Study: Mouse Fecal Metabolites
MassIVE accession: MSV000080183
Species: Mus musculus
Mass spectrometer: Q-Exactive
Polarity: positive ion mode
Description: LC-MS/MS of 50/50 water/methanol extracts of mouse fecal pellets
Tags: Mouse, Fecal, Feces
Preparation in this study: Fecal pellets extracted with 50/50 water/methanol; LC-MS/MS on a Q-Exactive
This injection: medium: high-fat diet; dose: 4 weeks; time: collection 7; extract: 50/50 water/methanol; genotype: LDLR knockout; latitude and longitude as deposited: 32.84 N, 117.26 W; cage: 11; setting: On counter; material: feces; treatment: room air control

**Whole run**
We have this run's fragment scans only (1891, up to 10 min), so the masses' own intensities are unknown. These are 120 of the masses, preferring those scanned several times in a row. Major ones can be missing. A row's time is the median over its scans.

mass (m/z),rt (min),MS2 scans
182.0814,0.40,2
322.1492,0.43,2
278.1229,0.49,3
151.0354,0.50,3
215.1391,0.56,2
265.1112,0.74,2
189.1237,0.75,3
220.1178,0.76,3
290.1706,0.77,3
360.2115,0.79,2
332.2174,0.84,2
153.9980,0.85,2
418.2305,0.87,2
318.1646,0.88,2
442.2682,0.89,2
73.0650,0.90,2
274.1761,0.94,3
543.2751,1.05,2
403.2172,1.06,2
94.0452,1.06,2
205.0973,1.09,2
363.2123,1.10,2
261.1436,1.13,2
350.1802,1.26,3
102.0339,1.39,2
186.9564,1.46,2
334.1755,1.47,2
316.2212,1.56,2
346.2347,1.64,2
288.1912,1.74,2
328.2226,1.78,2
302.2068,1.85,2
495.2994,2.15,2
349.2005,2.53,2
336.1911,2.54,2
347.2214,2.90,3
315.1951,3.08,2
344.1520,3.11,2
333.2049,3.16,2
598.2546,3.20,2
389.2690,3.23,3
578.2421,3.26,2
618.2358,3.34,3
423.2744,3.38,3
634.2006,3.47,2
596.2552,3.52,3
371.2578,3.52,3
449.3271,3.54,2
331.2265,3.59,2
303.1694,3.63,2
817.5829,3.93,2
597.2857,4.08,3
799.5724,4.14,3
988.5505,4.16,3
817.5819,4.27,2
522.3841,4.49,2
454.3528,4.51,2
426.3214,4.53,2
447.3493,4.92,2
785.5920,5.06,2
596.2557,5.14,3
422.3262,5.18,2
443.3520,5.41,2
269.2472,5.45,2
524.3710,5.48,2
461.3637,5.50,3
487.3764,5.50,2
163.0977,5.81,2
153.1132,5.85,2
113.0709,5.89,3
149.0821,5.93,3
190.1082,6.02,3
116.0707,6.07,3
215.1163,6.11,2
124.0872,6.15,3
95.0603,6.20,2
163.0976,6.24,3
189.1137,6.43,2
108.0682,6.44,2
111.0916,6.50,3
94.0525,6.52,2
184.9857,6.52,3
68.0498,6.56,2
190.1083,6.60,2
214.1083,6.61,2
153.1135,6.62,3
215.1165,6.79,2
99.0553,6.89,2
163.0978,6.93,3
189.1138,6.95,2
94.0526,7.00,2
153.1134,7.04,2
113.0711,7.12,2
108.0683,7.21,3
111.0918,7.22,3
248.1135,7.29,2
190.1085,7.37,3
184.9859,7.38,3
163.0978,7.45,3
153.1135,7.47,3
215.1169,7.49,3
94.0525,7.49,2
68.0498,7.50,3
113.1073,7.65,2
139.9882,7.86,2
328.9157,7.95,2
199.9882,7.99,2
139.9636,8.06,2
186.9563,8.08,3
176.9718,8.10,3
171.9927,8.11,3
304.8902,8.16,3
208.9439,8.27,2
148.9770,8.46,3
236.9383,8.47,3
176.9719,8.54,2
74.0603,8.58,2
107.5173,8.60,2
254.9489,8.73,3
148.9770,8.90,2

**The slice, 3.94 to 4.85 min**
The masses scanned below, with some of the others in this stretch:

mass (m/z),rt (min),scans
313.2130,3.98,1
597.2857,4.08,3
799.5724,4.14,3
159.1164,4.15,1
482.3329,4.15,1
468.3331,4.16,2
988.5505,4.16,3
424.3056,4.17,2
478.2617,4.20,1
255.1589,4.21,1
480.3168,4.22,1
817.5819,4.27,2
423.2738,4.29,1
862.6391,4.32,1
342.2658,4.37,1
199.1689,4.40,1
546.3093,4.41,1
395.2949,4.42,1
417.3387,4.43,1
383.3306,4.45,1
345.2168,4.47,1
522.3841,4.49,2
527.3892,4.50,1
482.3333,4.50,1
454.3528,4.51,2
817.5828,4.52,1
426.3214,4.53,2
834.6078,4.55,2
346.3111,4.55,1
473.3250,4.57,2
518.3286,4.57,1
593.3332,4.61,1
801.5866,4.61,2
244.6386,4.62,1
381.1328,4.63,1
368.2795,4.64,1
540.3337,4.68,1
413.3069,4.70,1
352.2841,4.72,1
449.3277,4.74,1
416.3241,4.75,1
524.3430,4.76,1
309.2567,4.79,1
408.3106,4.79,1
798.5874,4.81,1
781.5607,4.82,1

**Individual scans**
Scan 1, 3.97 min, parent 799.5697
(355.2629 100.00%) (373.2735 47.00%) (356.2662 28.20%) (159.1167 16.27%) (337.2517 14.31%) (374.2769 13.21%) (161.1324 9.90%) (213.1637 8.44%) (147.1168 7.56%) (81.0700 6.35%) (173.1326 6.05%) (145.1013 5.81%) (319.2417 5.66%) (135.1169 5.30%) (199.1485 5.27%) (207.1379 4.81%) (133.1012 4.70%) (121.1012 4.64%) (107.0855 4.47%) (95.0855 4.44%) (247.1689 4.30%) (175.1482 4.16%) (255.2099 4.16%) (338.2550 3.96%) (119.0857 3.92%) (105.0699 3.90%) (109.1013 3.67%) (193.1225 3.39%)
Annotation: Ion formula probably C48H79O9+. Another ion of the same compound would help confirm this. (p = 0.56).
Peak formulas, by exact mass: m/z 373.2735 C24H37O3+; m/z 355.2629 C24H35O2+; m/z 337.2517 C24H33O+; m/z 319.2417 C24H31+; m/z 255.2099 C19H27+; m/z 247.1689 C16H23O2+; m/z 213.1637 C16H21+; m/z 207.1379 C13H19O2+; m/z 199.1485 C15H19+; m/z 175.1482 C13H19+; m/z 173.1326 C13H17+; m/z 161.1324 C12H17+; m/z 159.1167 C12H15+; m/z 147.1168 C11H15+; m/z 145.1013 C11H13+; m/z 135.1169 C10H15+; m/z 133.1012 C10H13+; m/z 121.1012 C9H13+; m/z 107.0855 C8H11+; m/z 95.0855 C7H11+; m/z 81.0700 C6H9+

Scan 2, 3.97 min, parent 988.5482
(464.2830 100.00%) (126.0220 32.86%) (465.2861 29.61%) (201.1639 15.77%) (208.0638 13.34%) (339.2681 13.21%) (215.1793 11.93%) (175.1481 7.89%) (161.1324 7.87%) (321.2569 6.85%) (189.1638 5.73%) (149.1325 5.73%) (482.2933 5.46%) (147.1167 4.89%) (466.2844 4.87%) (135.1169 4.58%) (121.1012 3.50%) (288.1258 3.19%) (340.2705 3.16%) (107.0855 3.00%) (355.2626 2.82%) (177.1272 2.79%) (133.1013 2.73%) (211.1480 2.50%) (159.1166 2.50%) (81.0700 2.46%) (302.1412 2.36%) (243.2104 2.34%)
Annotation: By mass alone: 161.1324 C12H17+, 149.1325 C11H17+.

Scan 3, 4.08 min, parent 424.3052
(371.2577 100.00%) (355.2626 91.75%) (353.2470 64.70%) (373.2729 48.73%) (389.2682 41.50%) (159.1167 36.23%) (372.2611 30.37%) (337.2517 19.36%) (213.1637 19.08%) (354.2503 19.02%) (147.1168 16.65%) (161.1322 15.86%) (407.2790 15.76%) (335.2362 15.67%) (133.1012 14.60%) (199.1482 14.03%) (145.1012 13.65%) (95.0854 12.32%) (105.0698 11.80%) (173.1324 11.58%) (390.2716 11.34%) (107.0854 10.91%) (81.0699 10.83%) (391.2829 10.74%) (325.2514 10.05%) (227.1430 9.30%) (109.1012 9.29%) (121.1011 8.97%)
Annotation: [M+NH4]+ of C24H38O5; a weak lead is 3-alpha-7-beta-12-keto, CC(CCC(=O)O)C1CCC2C3C(O)CC4CC(O)CCC4(C)C3CC(=O)C12C or something close to it. (p = 0.64). Class: Steroids and steroid derivatives.
Possible structures for C24H38O5 [M+NH4]+ (probability): 3-alpha-7-beta-12-keto, CC(CCC(=O)O)C1CCC2C3C(O)CC4CC(O)CCC4(C)C3CC(=O)C12C, p=42%; 6alpha,7alpha-Dihydroxy-3-oxo-5beta-cholan-24-oic Acid, CC(CCC(=O)O)C1CCC2C3C(O)C(O)C4CC(=O)CCC4(C)C3CCC12C, p=11%; 6beta,12alpha-Dihydroxy-3-oxo-5beta-cholan-24-oic Acid, CC(CCC(=O)O)C1CCC2C3CC(O)C4CC(=O)CCC4(C)C3CC(O)C12C, p=5%; CC(CCC(=O)O)C1CCC2C3CCC4CC(O)CC(=O)C4(C)C3CC(O)C12C, p=4%; CC(CCC(=O)O)C1CCC2C3OC(=O)CC4CC(O)CCC4(C)C3CCC12C, p=3%; something else, p=35%
Peak formulas, by exact mass: m/z 407.2790 C24H39O5+ loss of NH3; m/z 389.2682 C24H37O4+ loss of H2O + NH3; m/z 371.2577 C24H35O3+ loss of 2 H2O + NH3; m/z 353.2470 C24H33O2+; m/z 335.2362 C24H31O+; m/z 325.2514 C23H33O+; m/z 227.1430 C16H19O+; m/z 213.1637 C16H21+; m/z 199.1482 C15H19+; m/z 173.1324 C13H17+; m/z 161.1322 C12H17+; m/z 159.1167 C12H15+; m/z 147.1168 C11H15+; m/z 145.1012 C11H13+; m/z 133.1012 C10H13+; m/z 121.1011 C9H13+; m/z 109.1012 C8H13+; m/z 107.0854 C8H11+; m/z 105.0698 C8H9+; m/z 95.0854 C7H11+; m/z 81.0699 C6H9+

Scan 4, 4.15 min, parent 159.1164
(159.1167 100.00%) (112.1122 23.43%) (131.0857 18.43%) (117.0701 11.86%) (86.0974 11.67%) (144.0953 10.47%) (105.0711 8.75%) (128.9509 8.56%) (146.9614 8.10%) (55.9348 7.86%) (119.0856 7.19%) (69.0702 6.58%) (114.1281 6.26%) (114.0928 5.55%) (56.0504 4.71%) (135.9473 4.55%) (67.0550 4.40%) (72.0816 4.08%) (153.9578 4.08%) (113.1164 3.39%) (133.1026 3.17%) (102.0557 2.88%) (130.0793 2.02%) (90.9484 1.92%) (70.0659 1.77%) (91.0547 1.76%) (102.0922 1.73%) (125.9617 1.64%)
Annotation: Neutral losses: C2H4 to 131.0857, C3H6 to 117.0701. By mass alone: 131.0857 C10H11+, 119.0856 C9H11+, 117.0701 C9H9+, 105.0711 C8H9+, 91.0547 C7H7+, 69.0702 C5H9+, 67.0550 C5H7+.

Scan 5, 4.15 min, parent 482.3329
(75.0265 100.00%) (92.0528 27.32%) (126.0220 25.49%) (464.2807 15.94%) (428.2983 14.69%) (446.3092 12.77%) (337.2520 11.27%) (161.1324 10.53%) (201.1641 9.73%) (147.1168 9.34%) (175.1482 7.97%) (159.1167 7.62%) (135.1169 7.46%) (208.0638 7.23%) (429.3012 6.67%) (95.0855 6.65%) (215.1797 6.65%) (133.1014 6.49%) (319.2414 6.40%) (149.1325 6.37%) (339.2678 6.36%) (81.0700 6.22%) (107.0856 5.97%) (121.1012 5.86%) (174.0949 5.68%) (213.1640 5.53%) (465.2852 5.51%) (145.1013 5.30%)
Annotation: C27H48NO4S+; most likely C27H47NO4S as [M+H]+. No structure assigned. (p = 0.97). Class: Steroids and steroid derivatives.
Possible structures for C27H47NO4S [M+H]+ (probability): CSCCNC(=O)CCC(C)C1CCC2C3C(O)C(O)C4CC(O)CCC4(C)C3CCC12C, p=46%; CSCCNC(=O)CCC(C)C1CCC2C3C(O)CC4CC(O)CCC4(C)C3CC(O)C12C, p=16%; something else, p=38%
Peak formulas, by exact mass: m/z 446.3092 C27H44NO2S+ loss of 2 H2O; m/z 428.2983 C27H42NOS+ loss of 3 H2O; m/z 339.2678 C24H35O+; m/z 337.2520 C24H33O+; m/z 319.2414 C24H31+; m/z 215.1797 C16H23+; m/z 213.1640 C16H21+; m/z 208.0638 C7H14NO4S+; m/z 201.1641 C15H21+; m/z 175.1482 C13H19+; m/z 174.0949 C8H16NOS+; m/z 161.1324 C12H17+; m/z 159.1167 C12H15+; m/z 149.1325 C11H17+; m/z 147.1168 C11H15+; m/z 145.1013 C11H13+; m/z 135.1169 C10H15+; m/z 133.1014 C10H13+; m/z 126.0220 C2H8NO3S+; m/z 121.1012 C9H13+; m/z 107.0856 C8H11+; m/z 95.0855 C7H11+; m/z 92.0528 C3H10NS+; m/z 81.0700 C6H9+; m/z 75.0265 C3H7S+

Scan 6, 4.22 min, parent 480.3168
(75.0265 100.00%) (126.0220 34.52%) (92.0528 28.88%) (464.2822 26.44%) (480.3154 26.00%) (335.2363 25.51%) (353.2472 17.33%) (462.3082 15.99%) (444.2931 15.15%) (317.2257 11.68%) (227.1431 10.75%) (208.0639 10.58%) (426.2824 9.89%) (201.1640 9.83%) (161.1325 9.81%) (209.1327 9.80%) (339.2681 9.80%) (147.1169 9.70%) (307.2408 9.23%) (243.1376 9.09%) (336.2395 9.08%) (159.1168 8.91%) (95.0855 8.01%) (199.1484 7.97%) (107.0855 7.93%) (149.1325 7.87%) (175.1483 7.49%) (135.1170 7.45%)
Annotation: C27H46NO4S+; most likely C27H45NO4S as [M+H]+. No structure assigned. (p = 0.82). Class: Steroids and steroid derivatives. A better scan would help confirm this.
Possible structures for C27H45NO4S [M+H]+ (probability): CSCCNC(=O)CCC(C)C1CCC2C3C(O)CC4CC(O)CCC4(C)C3CC(=O)C12C (in silico), p=18%; something else, p=82%
Peak formulas, by exact mass: m/z 480.3154 precursor; m/z 464.2822 C26H42NO4S+ loss of CH4; m/z 444.2931 C27H42NO2S+ loss of 2 H2O; m/z 426.2824 C27H40NOS+ loss of 3 H2O; m/z 353.2472 C24H33O2+; m/z 339.2681 C24H35O+; m/z 335.2363 C24H31O+; m/z 317.2257 C24H29+; m/z 243.1376 C16H19O2+; m/z 227.1431 C16H19O+; m/z 209.1327 C16H17+; m/z 208.0639 C7H14NO4S+; m/z 201.1640 C15H21+; m/z 199.1484 C15H19+; m/z 175.1483 C13H19+; m/z 161.1325 C12H17+; m/z 159.1168 C12H15+; m/z 149.1325 C11H17+; m/z 147.1169 C11H15+; m/z 135.1170 C10H15+; m/z 126.0220 C2H8NO3S+; m/z 107.0855 C8H11+; m/z 95.0855 C7H11+; m/z 92.0528 C3H10NS+; m/z 75.0265 C3H7S+

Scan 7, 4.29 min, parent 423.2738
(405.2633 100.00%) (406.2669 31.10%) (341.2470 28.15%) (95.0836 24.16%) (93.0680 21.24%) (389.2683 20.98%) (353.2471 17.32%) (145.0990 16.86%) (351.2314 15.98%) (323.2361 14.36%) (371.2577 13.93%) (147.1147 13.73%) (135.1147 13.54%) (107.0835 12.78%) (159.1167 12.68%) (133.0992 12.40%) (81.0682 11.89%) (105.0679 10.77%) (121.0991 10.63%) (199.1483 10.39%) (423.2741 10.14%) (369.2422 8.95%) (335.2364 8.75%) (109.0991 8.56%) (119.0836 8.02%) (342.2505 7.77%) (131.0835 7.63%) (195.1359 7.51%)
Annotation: The ion is C24H39O6+. Another ion of the same compound would help confirm this.

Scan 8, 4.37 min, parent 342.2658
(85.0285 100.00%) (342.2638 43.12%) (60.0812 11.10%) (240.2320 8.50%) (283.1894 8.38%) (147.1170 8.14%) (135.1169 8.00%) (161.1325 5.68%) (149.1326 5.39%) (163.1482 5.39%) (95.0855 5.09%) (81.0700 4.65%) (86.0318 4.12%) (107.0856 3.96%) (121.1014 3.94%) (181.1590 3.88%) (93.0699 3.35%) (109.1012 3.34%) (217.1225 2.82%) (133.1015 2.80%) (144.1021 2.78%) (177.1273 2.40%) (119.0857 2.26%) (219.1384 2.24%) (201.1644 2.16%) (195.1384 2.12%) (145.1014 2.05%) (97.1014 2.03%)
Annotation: The ion is C19H36NO4+. (p = 1.00). Class: Fatty Acyls.
Peak formulas, by exact mass: m/z 342.2638 precursor; m/z 283.1894 C16H27O4+ loss of C3H9N; m/z 240.2320 C15H30NO+ loss of C4H6O3; m/z 163.1482 C12H19+ loss of C7H17NO4; m/z 161.1325 C12H17+; m/z 149.1326 C11H17+ loss of C8H19NO4; m/z 147.1170 C11H15+; m/z 135.1169 C10H15+; m/z 95.0855 C7H11+; m/z 85.0285 C4H5O2+; m/z 81.0700 C6H9+; m/z 60.0812 C3H10N+

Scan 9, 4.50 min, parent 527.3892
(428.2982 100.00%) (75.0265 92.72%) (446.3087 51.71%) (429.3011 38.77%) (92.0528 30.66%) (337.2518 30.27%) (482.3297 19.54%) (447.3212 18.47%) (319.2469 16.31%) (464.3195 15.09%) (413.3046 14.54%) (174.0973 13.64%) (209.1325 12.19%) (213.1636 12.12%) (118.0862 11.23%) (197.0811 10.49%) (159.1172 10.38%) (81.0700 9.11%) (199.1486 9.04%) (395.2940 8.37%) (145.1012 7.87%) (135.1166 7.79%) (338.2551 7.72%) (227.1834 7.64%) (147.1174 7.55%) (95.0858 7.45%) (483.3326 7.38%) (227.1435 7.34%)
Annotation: Ion formula probably C29H55N2O4S+. A better scan would help confirm this. (p = 0.72).
Peak formulas, by exact mass: m/z 482.3297 C27H48NO4S+ loss of C2H7N; m/z 464.3195 C27H46NO3S+; m/z 446.3087 C27H44NO2S+; m/z 428.2982 C27H42NOS+; m/z 395.2940 C19H43N2O4S+ loss of C10H12; m/z 337.2518 C16H37N2O3S+ loss of C13H18O; m/z 319.2469 C21H35S+; m/z 227.1834 C14H27S+; m/z 227.1435 C16H19O+; m/z 213.1636 C16H21+; m/z 199.1486 C15H19+; m/z 197.0811 C10H13O4+; m/z 159.1172 C12H15+; m/z 147.1174 C11H15+; m/z 145.1012 C11H13+; m/z 135.1166 C10H15+; m/z 118.0862 C5H12NO2+; m/z 95.0858 C7H11+; m/z 92.0528 C3H10NS+; m/z 81.0700 C6H9+; m/z 75.0265 C3H7S+

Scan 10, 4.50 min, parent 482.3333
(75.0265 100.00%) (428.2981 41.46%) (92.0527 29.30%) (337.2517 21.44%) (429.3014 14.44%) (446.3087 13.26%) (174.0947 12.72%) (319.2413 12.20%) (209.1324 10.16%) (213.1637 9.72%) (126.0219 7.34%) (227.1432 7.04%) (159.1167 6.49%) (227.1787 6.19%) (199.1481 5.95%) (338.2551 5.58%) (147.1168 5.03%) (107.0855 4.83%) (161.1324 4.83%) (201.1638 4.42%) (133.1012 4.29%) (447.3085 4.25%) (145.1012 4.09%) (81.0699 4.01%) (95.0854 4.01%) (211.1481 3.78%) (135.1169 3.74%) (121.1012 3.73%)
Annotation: The ion is C27H48NO4S+. (p = 1.00).
Peak formulas, by exact mass: m/z 446.3087 C27H44NO2S+ loss of 2 H2O; m/z 428.2981 C27H42NOS+ loss of 3 H2O; m/z 337.2517 C24H33O+; m/z 319.2413 C24H31+; m/z 227.1787 C17H23+; m/z 227.1432 C16H19O+; m/z 213.1637 C16H21+; m/z 209.1324 C16H17+; m/z 201.1638 C15H21+; m/z 199.1481 C15H19+; m/z 174.0947 C8H16NOS+; m/z 161.1324 C12H17+; m/z 159.1167 C12H15+; m/z 147.1168 C11H15+; m/z 145.1012 C11H13+; m/z 133.1012 C10H13+; m/z 126.0219 C2H8NO3S+; m/z 107.0855 C8H11+; m/z 95.0854 C7H11+; m/z 92.0527 C3H10NS+; m/z 81.0699 C6H9+; m/z 75.0265 C3H7S+

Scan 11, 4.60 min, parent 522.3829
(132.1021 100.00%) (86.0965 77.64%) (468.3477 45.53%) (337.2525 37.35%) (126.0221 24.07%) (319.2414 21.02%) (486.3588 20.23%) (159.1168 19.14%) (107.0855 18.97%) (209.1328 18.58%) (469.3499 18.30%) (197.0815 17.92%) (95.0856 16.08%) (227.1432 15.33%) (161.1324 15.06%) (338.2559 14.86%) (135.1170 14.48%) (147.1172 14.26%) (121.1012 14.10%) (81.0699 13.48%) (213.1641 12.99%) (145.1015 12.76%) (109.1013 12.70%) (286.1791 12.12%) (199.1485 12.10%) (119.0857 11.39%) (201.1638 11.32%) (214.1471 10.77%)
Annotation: C30H52NO6+; most likely C30H51NO6 as [M+H]+. No structure assigned. (p = 0.94).
Possible structures for C30H51NO6 [M+H]+ (probability): CC(C)CC(NC(=O)CCC(C)C1CCC2C3C(O)C(O)C4CC(O)CCC4(C)C3CCC12C)C(=O)O (in silico), p=20%; Ile/Leu-gMCA, CCC(C)C(NC(=O)CCC(C)C1CCC2C3C(O)C(O)C4CC(O)CCC4(C)C3CCC12C)C(=O)O (in silico), p=3%; something else, p=77%
Peak formulas, by exact mass: m/z 486.3588 C30H48NO4+ loss of 2 H2O; m/z 468.3477 C30H46NO3+ loss of 3 H2O; m/z 286.1791 C18H24NO2+; m/z 227.1432 C16H19O+; m/z 213.1641 C16H21+; m/z 209.1328 C16H17+; m/z 201.1638 C15H21+; m/z 199.1485 C15H19+; m/z 197.0815 C10H13O4+; m/z 161.1324 C12H17+; m/z 159.1168 C12H15+; m/z 147.1172 C11H15+; m/z 145.1015 C11H13+; m/z 135.1170 C10H15+; m/z 132.1021 C6H14NO2+; m/z 121.1012 C9H13+; m/z 119.0857 C9H11+; m/z 109.1013 C8H13+; m/z 107.0855 C8H11+; m/z 95.0856 C7H11+; m/z 86.0965 C5H12N+; m/z 81.0699 C6H9+

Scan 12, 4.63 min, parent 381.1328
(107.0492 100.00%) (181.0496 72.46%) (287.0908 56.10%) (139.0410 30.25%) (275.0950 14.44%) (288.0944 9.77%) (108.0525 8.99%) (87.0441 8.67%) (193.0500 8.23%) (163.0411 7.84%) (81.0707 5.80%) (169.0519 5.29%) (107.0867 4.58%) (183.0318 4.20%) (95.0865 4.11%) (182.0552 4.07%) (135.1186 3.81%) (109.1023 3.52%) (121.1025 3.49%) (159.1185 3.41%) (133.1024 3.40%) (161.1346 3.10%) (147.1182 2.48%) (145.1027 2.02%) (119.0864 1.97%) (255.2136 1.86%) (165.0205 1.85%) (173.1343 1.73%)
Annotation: C22H21O6+; most likely C22H20O6 as [M+H]+. No structure assigned. (p = 0.97). Class: Diarylheptanoids.
Possible structures for C22H20O6 [M+H]+ (probability): O=C(CCc1ccc(O)cc1)c1c(O)cc(O)c(Cc2ccccc2O)c1O (in silico), p=17%; CC(=O)c1c(O)c(Cc2ccccc2O)c(O)c(Cc2ccccc2O)c1O, p=4%; something else, p=79%
Peak formulas, by exact mass: m/z 287.0908 C16H15O5+ loss of C6H6O; m/z 193.0500 C10H9O4+ loss of C12H12O2; m/z 181.0496 C9H9O4+; m/z 107.0867 C8H11+; m/z 107.0492 C7H7O+; m/z 95.0865 C7H11+; m/z 87.0441 C4H7O2+; m/z 81.0707 C6H9+

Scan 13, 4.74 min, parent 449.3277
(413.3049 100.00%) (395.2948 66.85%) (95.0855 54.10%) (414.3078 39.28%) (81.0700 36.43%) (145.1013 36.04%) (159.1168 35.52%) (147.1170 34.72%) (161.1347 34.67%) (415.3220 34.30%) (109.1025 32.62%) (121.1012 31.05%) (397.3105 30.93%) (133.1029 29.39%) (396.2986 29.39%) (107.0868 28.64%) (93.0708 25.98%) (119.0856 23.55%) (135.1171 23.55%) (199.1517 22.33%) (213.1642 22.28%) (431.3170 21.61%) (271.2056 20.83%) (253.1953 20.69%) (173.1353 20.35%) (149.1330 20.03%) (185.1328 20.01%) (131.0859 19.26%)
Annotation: The ion is C27H45O5+. (p = 1.00).
Peak formulas, by exact mass: m/z 431.3170 C27H43O4+ loss of H2O; m/z 413.3049 C27H41O3+ loss of 2 H2O; m/z 395.2948 C27H39O2+ loss of 3 H2O; m/z 271.2056 C19H27O+ loss of C8H18O4; m/z 213.1642 C16H21+; m/z 185.1328 C14H17+; m/z 159.1168 C12H15+; m/z 149.1330 C11H17+; m/z 147.1170 C11H15+; m/z 145.1013 C11H13+; m/z 135.1171 C10H15+; m/z 131.0859 C10H11+; m/z 121.1012 C9H13+; m/z 119.0856 C9H11+; m/z 95.0855 C7H11+; m/z 93.0708 C7H9+; m/z 81.0700 C6H9+

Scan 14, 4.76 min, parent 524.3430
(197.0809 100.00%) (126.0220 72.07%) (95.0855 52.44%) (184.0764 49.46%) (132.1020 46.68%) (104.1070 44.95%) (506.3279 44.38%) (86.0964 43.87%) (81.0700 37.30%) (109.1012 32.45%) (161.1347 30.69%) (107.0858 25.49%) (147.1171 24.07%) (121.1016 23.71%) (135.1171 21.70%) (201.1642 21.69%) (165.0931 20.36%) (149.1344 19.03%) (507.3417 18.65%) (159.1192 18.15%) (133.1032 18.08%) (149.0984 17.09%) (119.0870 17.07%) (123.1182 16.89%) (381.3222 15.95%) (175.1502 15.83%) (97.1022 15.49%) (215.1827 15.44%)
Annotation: By mass alone: 147.1171 C11H15+, 135.1171 C10H15+, 121.1016 C9H13+, 109.1012 C8H13+, 107.0858 C8H11+, 104.1070 C5H14NO+, 97.1022 C7H13+, 95.0855 C7H11+, 86.0964 C5H12N+, 81.0700 C6H9+. Commonly read as 104.1070 (choline), 86.0964 (leucine or isoleucine immonium), though other structures fit. Candidate ion formulas, none certain: C29H50NO5S+ 0.15. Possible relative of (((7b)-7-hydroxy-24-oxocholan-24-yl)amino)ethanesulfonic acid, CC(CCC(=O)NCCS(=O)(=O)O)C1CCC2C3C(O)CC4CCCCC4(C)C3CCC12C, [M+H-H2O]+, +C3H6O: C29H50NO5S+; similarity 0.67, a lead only.

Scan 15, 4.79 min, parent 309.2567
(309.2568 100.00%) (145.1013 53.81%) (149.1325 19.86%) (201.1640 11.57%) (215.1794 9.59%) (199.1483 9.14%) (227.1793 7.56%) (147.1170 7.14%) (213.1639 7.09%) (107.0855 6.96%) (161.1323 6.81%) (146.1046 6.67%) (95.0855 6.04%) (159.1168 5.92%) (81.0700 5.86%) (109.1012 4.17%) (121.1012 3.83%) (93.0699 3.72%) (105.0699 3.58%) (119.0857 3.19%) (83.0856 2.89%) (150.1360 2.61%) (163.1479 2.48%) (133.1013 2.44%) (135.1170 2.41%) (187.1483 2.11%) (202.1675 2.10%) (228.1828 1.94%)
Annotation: The ion is C23H33+. May be an in-source fragment. (p = 0.91).
Peak formulas, by exact mass: m/z 309.2568 precursor; m/z 227.1793 C17H23+ loss of C6H10; m/z 215.1794 C16H23+ loss of C7H10; m/z 213.1639 C16H21+ loss of C7H12; m/z 201.1640 C15H21+ loss of C8H12; m/z 199.1483 C15H19+ loss of C8H14; m/z 163.1479 C12H19+ loss of C11H14; m/z 161.1323 C12H17+ loss of C11H16; m/z 159.1168 C12H15+ loss of C11H18; m/z 149.1325 C11H17+ loss of C12H16; m/z 147.1170 C11H15+ loss of C12H18; m/z 145.1013 C11H13+ loss of C12H20; m/z 135.1170 C10H15+ loss of C13H18; m/z 133.1013 C10H13+ loss of C13H20; m/z 121.1012 C9H13+ loss of C14H20; m/z 119.0857 C9H11+ loss of C14H22; m/z 109.1012 C8H13+; m/z 107.0855 C8H11+; m/z 105.0699 C8H9+; m/z 95.0855 C7H11+; m/z 93.0699 C7H9+; m/z 83.0856 C6H11+; m/z 81.0700 C6H9+

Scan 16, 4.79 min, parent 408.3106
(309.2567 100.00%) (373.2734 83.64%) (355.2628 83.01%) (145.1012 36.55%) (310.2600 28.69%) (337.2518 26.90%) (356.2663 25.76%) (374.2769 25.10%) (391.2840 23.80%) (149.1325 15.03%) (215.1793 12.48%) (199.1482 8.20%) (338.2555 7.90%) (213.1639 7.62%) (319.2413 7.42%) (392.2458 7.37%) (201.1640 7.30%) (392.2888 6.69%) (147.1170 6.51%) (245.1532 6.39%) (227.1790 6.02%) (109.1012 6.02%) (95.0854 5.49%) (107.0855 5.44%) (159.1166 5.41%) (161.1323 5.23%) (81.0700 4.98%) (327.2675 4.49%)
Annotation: C24H38O4, [M+NH4]+: 12-Ketolithocholic acid or an isomer (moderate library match). C1C(=O)C2(C)C(C(C)CCC(=O)O)CCC2C2CCC3CC(O)CCC3(C)C12.
Peak formulas, by exact mass: m/z 391.2840 C24H39O4+ loss of NH3; m/z 373.2734 C24H37O3+ loss of H2O + NH3; m/z 355.2628 C24H35O2+ loss of 2 H2O + NH3; m/z 337.2518 C24H33O+; m/z 309.2567 C23H33+; m/z 215.1793 C16H23+ loss of C8H19NO4; m/z 213.1639 C16H21+; m/z 201.1640 C15H21+; m/z 199.1482 C15H19+; m/z 161.1323 C12H17+; m/z 159.1166 C12H15+; m/z 149.1325 C11H17+; m/z 147.1170 C11H15+; m/z 145.1012 C11H13+; m/z 109.1012 C8H13+; m/z 107.0855 C8H11+; m/z 95.0854 C7H11+; m/z 81.0700 C6H9+

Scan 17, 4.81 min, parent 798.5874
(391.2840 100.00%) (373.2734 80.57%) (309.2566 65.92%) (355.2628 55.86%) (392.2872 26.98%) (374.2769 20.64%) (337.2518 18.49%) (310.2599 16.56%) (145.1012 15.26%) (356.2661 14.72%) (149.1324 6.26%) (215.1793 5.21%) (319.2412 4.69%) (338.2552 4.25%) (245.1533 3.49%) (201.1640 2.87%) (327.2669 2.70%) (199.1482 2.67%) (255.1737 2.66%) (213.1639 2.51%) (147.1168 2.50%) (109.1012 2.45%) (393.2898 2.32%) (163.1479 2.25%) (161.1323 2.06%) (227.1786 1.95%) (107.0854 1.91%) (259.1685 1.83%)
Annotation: Comes out with scan 16, and together they fit one molecule, C24H38O4, as [M+NH4]+ there and [2M+NH4]+ here. That would make the ion C48H80NO8+.
Peak formulas, by exact mass: m/z 391.2840 C24H39O4+; m/z 373.2734 C24H37O3+; m/z 355.2628 C24H35O2+; m/z 337.2518 C24H33O+; m/z 319.2412 C24H31+; m/z 309.2566 C23H33+; m/z 215.1793 C16H23+; m/z 149.1324 C11H17+; m/z 145.1012 C11H13+

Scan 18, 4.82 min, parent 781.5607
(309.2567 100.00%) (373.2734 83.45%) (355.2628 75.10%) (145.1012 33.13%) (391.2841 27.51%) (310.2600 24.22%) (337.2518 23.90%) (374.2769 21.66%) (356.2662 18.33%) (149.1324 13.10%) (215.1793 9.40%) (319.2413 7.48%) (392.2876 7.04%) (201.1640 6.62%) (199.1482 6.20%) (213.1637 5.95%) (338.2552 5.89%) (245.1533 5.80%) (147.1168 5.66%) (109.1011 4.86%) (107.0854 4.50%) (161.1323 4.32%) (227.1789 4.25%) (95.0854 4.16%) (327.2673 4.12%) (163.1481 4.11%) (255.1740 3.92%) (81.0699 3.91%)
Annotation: Elutes with scan 16, and together they fit one molecule, C24H38O4, as [M+NH4]+ there and [2M+H]+ here. That would make the ion C48H77O8+.
Peak formulas, by exact mass: m/z 391.2841 C24H39O4+; m/z 373.2734 C24H37O3+; m/z 355.2628 C24H35O2+; m/z 337.2518 C24H33O+; m/z 327.2673 C23H35O+; m/z 319.2413 C24H31+; m/z 309.2567 C23H33+; m/z 245.1533 C16H21O2+; m/z 227.1789 C17H23+; m/z 215.1793 C16H23+; m/z 213.1637 C16H21+; m/z 201.1640 C15H21+; m/z 199.1482 C15H19+; m/z 163.1481 C12H19+; m/z 161.1323 C12H17+; m/z 149.1324 C11H17+; m/z 147.1168 C11H15+; m/z 145.1012 C11H13+; m/z 109.1011 C8H13+; m/z 107.0854 C8H11+; m/z 95.0854 C7H11+

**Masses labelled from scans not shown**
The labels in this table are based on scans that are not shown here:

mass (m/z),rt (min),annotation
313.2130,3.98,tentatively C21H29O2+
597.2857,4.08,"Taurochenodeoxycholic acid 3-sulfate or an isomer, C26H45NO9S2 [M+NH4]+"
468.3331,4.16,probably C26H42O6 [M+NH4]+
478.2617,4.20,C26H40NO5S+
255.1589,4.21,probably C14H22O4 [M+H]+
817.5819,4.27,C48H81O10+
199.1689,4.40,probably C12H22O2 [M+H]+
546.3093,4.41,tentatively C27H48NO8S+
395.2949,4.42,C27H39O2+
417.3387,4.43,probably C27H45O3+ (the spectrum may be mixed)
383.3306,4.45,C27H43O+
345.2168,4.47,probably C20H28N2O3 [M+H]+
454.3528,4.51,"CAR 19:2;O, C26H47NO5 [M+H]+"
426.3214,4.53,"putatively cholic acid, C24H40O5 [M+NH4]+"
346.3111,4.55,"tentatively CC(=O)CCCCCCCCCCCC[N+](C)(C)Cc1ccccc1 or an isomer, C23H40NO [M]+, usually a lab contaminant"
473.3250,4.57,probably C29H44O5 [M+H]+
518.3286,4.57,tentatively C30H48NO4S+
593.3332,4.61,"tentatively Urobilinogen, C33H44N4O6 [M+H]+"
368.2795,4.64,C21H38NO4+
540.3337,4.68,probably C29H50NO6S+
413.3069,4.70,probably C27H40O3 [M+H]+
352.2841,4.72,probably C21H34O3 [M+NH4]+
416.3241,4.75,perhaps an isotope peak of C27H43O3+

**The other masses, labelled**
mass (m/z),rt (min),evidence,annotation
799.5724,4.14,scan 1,tentatively C48H79O9+
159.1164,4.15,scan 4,not assigned
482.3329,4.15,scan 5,probably C27H47NO4S [M+H]+
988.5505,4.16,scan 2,not assigned
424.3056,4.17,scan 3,"tentatively 3-alpha-7-beta-12-keto or an isomer, C24H38O5 [M+NH4]+"
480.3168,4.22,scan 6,probably C27H45NO4S [M+H]+
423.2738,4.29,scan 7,probably C24H39O6+
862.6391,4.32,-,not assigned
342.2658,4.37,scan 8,C19H36NO4+
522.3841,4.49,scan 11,probably C30H51NO6 [M+H]+
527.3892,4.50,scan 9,tentatively C29H55N2O4S+
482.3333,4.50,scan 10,C27H48NO4S+
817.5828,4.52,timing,probably [2M+H]+ of the molecule that gives 426.3214 (putatively cholic acid)
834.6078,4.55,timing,probably [2M+NH4]+ of the molecule that gives 426.3214 (putatively cholic acid)
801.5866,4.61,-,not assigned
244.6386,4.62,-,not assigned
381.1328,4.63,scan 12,probably C22H20O6 [M+H]+
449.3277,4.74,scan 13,C27H45O5+
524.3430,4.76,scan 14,not assigned
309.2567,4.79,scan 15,probably C23H33+
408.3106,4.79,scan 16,"tentatively 12-Ketolithocholic acid or an isomer, C24H38O4 [M+NH4]+"
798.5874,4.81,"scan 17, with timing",probably [2M+NH4]+ of the molecule that gives 408.3106 (tentatively 12-Ketolithocholic acid or an isomer)
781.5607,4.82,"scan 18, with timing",probably [2M+H]+ of the molecule that gives 408.3106 (tentatively 12-Ketolithocholic acid or an isomer)

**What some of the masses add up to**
- At 4.53 min, 3 masses probably come from one molecule, putatively cholic acid (C24H40O5): 426.3214 [M+NH4]+, 817.5828 [2M+H]+ and 834.6078 [2M+NH4]+.
- At 4.79 min, 3 masses probably come from one molecule, tentatively 12-Ketolithocholic acid or an isomer (C24H38O4): 408.3106 [M+NH4]+, 781.5607 [2M+H]+ and 798.5874 [2M+NH4]+.